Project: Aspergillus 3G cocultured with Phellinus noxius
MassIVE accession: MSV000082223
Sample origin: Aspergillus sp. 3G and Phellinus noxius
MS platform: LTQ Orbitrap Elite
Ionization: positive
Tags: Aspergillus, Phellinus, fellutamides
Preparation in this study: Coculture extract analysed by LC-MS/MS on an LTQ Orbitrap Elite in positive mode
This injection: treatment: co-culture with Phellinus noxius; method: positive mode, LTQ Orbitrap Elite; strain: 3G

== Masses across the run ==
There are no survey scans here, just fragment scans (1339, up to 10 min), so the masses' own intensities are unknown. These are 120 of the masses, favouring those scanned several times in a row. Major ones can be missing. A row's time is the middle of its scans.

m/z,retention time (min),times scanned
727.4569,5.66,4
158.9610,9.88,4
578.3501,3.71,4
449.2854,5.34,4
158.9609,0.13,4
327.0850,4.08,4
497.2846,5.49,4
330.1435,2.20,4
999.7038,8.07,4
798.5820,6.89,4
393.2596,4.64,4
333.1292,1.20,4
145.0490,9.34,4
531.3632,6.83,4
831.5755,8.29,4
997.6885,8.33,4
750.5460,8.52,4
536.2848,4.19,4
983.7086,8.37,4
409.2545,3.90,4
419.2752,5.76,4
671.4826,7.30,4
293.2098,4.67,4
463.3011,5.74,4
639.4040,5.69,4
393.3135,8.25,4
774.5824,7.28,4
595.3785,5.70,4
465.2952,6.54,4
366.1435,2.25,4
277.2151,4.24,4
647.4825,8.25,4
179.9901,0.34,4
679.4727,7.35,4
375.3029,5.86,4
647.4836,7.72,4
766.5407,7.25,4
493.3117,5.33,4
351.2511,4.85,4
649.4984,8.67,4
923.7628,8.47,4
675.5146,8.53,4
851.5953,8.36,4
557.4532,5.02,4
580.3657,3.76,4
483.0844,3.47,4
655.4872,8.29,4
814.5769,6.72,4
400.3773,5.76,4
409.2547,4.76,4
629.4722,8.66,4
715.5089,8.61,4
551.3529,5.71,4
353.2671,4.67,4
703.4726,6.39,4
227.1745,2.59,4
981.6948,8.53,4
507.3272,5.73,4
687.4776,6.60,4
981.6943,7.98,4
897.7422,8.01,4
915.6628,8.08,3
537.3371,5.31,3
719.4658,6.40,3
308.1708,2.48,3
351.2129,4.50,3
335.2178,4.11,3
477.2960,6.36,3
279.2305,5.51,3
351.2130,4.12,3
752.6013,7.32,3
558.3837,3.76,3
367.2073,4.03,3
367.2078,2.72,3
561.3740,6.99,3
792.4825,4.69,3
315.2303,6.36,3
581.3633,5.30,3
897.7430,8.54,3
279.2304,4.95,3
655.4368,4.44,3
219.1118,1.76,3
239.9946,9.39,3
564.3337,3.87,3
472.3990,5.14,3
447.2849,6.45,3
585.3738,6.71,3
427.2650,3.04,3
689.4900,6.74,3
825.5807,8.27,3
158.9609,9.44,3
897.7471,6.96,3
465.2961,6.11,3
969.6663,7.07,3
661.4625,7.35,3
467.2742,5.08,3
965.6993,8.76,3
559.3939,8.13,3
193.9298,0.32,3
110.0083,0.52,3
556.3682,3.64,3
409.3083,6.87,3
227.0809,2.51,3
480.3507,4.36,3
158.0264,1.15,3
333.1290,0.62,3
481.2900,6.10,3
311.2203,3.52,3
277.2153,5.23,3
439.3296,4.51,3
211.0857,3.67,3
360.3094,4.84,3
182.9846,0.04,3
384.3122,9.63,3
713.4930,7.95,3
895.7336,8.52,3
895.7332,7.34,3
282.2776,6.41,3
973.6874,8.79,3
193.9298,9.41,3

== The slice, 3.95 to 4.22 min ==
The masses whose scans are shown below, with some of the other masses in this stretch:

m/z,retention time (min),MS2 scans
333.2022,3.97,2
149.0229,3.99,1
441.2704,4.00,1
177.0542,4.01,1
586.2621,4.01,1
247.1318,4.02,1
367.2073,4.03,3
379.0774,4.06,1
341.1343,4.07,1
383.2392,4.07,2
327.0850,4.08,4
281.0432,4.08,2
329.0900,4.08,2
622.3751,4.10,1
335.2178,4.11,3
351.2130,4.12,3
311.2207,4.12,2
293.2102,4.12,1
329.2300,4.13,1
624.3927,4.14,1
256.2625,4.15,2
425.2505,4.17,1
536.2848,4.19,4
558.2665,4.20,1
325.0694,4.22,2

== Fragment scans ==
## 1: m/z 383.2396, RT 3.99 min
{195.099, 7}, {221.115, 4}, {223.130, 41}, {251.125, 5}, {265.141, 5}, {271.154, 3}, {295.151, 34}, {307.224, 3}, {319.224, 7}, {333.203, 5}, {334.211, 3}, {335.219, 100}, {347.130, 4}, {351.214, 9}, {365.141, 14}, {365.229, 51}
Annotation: C19H36NaO6+; most likely C19H36O6 as [M+Na]+. No structure assigned. Confidence 0.93.
Peak formulas, by exact mass:
m/z 365.229 C19H34NaO5+ loss of H2O
m/z 351.214 C18H32NaO5+ loss of CH4O
m/z 335.219 C18H32NaO4+ loss of CH4O2
m/z 319.224 C18H32NaO3+ loss of CH2O2 + H2O
m/z 295.151 C14H24NaO5+ loss of C5H12O
m/z 265.141 C13H22NaO4+
m/z 251.125 C12H20NaO4+
m/z 223.130 C11H20NaO3+
m/z 221.115 C11H18NaO3+
m/z 195.099 C9H16NaO3+

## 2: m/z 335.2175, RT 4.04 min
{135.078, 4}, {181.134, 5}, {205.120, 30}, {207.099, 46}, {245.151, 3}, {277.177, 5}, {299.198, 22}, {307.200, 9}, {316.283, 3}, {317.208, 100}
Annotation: Ion formula probably C18H32NaO4+. Confidence 0.61.
Peak formulas, by exact mass:
m/z 317.208 C18H30NaO3+ loss of H2O
m/z 277.177 C15H26NaO3+ loss of C3H6O
m/z 207.099 C10H16NaO3+
m/z 205.120 C11H18NaO2+
m/z 135.078 C7H12NaO+

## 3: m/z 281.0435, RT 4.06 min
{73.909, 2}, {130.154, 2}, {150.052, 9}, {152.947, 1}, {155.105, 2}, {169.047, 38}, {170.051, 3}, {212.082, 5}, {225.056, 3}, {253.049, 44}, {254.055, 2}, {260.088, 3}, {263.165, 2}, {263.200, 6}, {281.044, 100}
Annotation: Ion formula probably C16H9O5+. This scan alone may not settle the call.

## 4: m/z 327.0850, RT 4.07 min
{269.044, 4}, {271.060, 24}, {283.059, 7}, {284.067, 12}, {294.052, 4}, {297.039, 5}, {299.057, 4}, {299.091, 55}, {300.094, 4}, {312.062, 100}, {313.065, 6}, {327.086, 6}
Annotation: Tentatively Dihydrosterigmatocystin, COc1cc2c(c3oc4cccc(O)c4c(=O)c13)C1CCOC1O2 or a related isomer (C18H14O6, [M+H]+). Confidence 0.50.
Chance of each structure for C18H14O6 [M+H]+:
35% Dihydrosterigmatocystin, COc1cc2c(c3oc4cccc(O)c4c(=O)c13)C1CCOC1O2
9% COc1cc2c(c3oc4cccc(O)c4c(=O)c13)C1COC(C1)O2
4% COc1cccc2oc3c4c(cc(O)c3c(=O)c12)OC1OCCC41
52% not listed
Peak formulas, by exact mass:
m/z 327.086 C18H15O6+ precursor
m/z 312.062 C17H12O6+•
m/z 299.091 C17H15O5+ loss of CO
m/z 297.039 C16H9O6+ loss of C2H6
m/z 284.067 C16H12O5+•
m/z 283.059 C16H11O5+ loss of C2H4O
m/z 271.060 C15H11O5+ loss of C3H4O

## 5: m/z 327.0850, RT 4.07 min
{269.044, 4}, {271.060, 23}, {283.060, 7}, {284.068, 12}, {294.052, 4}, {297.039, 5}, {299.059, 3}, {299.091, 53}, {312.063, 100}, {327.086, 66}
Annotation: Tentatively Dihydrosterigmatocystin, COc1cc2c(c3oc4cccc(O)c4c(=O)c13)C1CCOC1O2 or a related isomer (C18H14O6, [M+H]+). Confidence 0.50.
Chance of each structure for C18H14O6 [M+H]+:
35% Dihydrosterigmatocystin, COc1cc2c(c3oc4cccc(O)c4c(=O)c13)C1CCOC1O2
9% COc1cc2c(c3oc4cccc(O)c4c(=O)c13)C1COC(C1)O2
4% COc1cccc2oc3c4c(cc(O)c3c(=O)c12)OC1OCCC41
52% not listed
Peak formulas, by exact mass:
m/z 327.086 C18H15O6+ precursor
m/z 312.063 C17H12O6+•
m/z 299.091 C17H15O5+ loss of CO
m/z 297.039 C16H9O6+ loss of C2H6
m/z 284.068 C16H12O5+•
m/z 283.060 C16H11O5+ loss of C2H4O
m/z 271.060 C15H11O5+ loss of C3H4O

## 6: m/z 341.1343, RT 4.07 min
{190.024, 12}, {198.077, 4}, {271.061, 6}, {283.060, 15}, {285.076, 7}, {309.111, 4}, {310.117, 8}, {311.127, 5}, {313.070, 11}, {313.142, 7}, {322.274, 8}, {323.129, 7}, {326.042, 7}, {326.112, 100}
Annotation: Ion formula probably C18H22NaO5+. Confidence 0.61.
Peak formulas, by exact mass:
m/z 326.112 C17H19NaO5+•
m/z 190.024 C8H7NaO4+•

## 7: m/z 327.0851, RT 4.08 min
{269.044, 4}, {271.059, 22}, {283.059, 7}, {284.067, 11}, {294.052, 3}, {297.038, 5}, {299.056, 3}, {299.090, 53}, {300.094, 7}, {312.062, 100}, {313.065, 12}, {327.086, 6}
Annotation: Tentatively Dihydrosterigmatocystin, COc1cc2c(c3oc4cccc(O)c4c(=O)c13)C1CCOC1O2 or a related isomer (C18H14O6, [M+H]+). Confidence 0.50.
Chance of each structure for C18H14O6 [M+H]+:
35% Dihydrosterigmatocystin, COc1cc2c(c3oc4cccc(O)c4c(=O)c13)C1CCOC1O2
9% COc1cc2c(c3oc4cccc(O)c4c(=O)c13)C1COC(C1)O2
4% COc1cccc2oc3c4c(cc(O)c3c(=O)c12)OC1OCCC41
52% not listed
Peak formulas, by exact mass:
m/z 327.086 C18H15O6+ precursor
m/z 312.062 C17H12O6+•
m/z 299.090 C17H15O5+ loss of CO
m/z 297.038 C16H9O6+ loss of C2H6
m/z 284.067 C16H12O5+•
m/z 283.059 C16H11O5+ loss of C2H4O
m/z 271.059 C15H11O5+ loss of C3H4O

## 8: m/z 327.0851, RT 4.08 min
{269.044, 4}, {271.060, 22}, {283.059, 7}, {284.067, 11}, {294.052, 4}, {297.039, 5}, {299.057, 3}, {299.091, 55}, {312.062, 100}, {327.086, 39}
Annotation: Tentatively Dihydrosterigmatocystin, COc1cc2c(c3oc4cccc(O)c4c(=O)c13)C1CCOC1O2 or a related isomer (C18H14O6, [M+H]+). Confidence 0.50.
Chance of each structure for C18H14O6 [M+H]+:
35% Dihydrosterigmatocystin, COc1cc2c(c3oc4cccc(O)c4c(=O)c13)C1CCOC1O2
9% COc1cc2c(c3oc4cccc(O)c4c(=O)c13)C1COC(C1)O2
4% COc1cccc2oc3c4c(cc(O)c3c(=O)c12)OC1OCCC41
52% not listed
Peak formulas, by exact mass:
m/z 327.086 C18H15O6+ precursor
m/z 312.062 C17H12O6+•
m/z 299.091 C17H15O5+ loss of CO
m/z 297.039 C16H9O6+ loss of C2H6
m/z 284.067 C16H12O5+•
m/z 283.059 C16H11O5+ loss of C2H4O
m/z 271.060 C15H11O5+ loss of C3H4O

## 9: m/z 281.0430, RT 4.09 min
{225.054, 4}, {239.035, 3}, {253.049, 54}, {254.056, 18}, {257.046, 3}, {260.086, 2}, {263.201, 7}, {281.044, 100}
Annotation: Ion formula probably C16H9O5+. Confidence 0.88.
Peak formulas, by exact mass:
m/z 281.044 C16H9O5+ precursor
m/z 253.049 C15H9O4+ loss of CO
m/z 225.054 C14H9O3+ loss of C2O2

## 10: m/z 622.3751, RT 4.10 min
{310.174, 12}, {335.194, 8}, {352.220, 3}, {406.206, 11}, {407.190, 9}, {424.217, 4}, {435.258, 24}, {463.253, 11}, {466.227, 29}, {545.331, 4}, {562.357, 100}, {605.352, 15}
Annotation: Neutral losses: C2H4O2 to 562.357. No formula scored well. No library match.

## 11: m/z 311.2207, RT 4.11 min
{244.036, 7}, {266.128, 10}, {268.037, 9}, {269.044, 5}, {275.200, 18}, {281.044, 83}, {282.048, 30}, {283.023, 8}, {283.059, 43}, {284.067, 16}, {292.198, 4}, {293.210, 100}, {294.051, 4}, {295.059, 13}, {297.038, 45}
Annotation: The ion is C18H31O4+. This scan alone may not settle the call. Some main peaks are unassigned, so the spectrum may be mixed.

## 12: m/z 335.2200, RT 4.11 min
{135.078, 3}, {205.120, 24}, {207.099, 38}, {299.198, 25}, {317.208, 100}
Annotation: The ion is C20H31O4+.

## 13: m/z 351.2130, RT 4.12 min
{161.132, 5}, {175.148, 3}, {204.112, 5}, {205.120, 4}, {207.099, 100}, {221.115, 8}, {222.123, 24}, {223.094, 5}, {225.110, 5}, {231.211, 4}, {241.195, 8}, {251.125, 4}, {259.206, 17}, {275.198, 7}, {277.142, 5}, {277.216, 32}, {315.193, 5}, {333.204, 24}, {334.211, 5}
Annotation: Neutral losses: H2O to 333.204. Small ions: 161.132 C12H17+. Formula candidates: C18H32NaO5+ 0.19. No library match.

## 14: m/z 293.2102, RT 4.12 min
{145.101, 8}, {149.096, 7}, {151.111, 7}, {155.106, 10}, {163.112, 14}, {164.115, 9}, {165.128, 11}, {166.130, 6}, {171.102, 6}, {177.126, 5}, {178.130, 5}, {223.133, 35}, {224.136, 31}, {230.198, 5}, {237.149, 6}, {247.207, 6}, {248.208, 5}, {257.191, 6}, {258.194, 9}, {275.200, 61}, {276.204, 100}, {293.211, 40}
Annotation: The ion is C18H29O3+.

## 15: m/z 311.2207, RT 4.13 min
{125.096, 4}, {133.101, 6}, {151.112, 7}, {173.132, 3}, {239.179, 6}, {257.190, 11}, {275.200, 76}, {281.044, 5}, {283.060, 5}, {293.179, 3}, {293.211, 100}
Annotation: C18H31O4+; most likely C18H30O4 as [M+H]+. No structure assigned. Confidence 0.77.
Peak formulas, by exact mass:
m/z 293.211 C18H29O3+ loss of H2O
m/z 275.200 C18H27O2+ loss of 2 H2O
m/z 257.190 C18H25O+ loss of 3 H2O
m/z 239.179 C18H23+
m/z 151.112 C10H15O+
m/z 133.101 C10H13+

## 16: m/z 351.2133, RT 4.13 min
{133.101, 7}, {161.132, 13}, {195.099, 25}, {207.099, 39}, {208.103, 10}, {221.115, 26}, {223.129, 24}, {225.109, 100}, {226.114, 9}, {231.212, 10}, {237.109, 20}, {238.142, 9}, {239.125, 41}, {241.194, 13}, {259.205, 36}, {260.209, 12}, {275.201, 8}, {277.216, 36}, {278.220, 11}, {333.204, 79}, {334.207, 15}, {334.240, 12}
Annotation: Neutral losses: H2O to 333.204. Small ions: 161.132 C12H17+, 133.101 C10H13+. Formula candidates: C18H32NaO5+ 0.18. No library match.

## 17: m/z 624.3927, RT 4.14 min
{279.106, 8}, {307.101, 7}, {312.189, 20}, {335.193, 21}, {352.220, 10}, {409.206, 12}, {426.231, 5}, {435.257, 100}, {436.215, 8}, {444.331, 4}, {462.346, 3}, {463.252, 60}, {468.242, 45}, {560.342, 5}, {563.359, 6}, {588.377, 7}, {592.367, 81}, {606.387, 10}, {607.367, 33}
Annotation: Ion formula probably C30H58NO12+. Confidence 0.59.
Peak formulas, by exact mass:
m/z 607.367 C30H55O12+ loss of NH3
m/z 592.367 C29H54NO11+ loss of CH4O
m/z 560.342 C28H50NO10+
m/z 468.242 C20H38NO11+
m/z 463.252 C22H39O10+
m/z 444.331 C24H46NO6+
m/z 435.257 C21H39O9+
m/z 409.206 C18H33O10+
m/z 307.101 C12H19O9+

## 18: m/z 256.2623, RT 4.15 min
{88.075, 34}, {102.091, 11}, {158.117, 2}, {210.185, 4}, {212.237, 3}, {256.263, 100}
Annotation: Formula candidates: C16H34NO+ 0.84. If right, neutral C16H33NO, [M+H]+. If C16H34NO+: peaks explained: 212.237 C14H30N+, 102.091 C5H12NO+, 88.075 C4H10NO+. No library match.

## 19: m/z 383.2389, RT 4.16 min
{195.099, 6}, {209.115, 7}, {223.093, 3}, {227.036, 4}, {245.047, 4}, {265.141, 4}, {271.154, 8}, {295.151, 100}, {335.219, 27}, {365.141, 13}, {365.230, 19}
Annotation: Ion formula probably C19H36NaO6+. Confidence 0.74.
Peak formulas, by exact mass:
m/z 365.230 C19H34NaO5+ loss of H2O
m/z 335.219 C18H32NaO4+ loss of CH4O2
m/z 295.151 C14H24NaO5+ loss of C5H12O
m/z 271.154 C14H23O5+
m/z 265.141 C13H22NaO4+
m/z 209.115 C10H18NaO3+
m/z 195.099 C9H16NaO3+

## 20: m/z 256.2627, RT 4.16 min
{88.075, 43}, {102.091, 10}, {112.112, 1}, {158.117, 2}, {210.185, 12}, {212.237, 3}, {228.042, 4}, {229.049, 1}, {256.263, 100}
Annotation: Ion formula probably C16H34NO+. Confidence 0.61.
Chance of each structure for C16H33NO [M+H]+:
11% N-dodecylbutanamide, CCCCCCCCCCCCNC(=O)CCC
89% not listed
Peak formulas, by exact mass:
m/z 256.263 C16H34NO+ precursor
m/z 212.237 C14H30N+ loss of C2H4O
m/z 102.091 C5H12NO+
m/z 88.075 C4H10NO+

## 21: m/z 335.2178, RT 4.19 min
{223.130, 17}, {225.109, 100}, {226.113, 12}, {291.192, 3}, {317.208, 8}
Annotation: C18H32NaO4+; most likely C18H32O4 as [M+Na]+. No structure assigned. Confidence 0.97.
Peak formulas, by exact mass:
m/z 317.208 C18H30NaO3+ loss of H2O
m/z 225.109 C10H18NaO4+
m/z 223.130 C11H20NaO3+

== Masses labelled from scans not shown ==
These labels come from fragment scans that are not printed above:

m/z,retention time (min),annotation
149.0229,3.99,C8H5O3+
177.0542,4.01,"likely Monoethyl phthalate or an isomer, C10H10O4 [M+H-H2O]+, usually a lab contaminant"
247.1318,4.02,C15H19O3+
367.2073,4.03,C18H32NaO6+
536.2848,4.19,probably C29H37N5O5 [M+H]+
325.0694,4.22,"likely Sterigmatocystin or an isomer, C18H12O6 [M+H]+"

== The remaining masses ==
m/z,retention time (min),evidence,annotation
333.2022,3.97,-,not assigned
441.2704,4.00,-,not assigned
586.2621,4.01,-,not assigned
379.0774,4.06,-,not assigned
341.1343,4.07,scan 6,tentatively C18H22NaO5+
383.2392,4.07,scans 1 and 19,probably C19H36O6 [M+Na]+
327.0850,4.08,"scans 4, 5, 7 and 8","tentatively Dihydrosterigmatocystin or an isomer, C18H14O6 [M+H]+"
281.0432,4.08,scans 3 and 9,tentatively C16H9O5+
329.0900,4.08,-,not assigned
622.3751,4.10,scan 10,not assigned
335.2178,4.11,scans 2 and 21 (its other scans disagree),probably C18H32O4 [M+Na]+
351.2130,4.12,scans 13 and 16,not assigned
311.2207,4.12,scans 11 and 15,probably C18H30O4 [M+H]+
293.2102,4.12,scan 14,probably C18H29O3+
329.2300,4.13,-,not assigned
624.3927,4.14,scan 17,tentatively C30H58NO12+
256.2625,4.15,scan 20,tentatively C16H34NO+
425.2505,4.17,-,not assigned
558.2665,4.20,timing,probably [M+Na]+ of the molecule that gives 536.2848 (C29H37N5O5)

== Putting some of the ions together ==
- At 4.19 min, 2 masses probably come from one molecule, C29H37N5O5: 536.2848 [M+H]+ and 558.2665 [M+Na]+.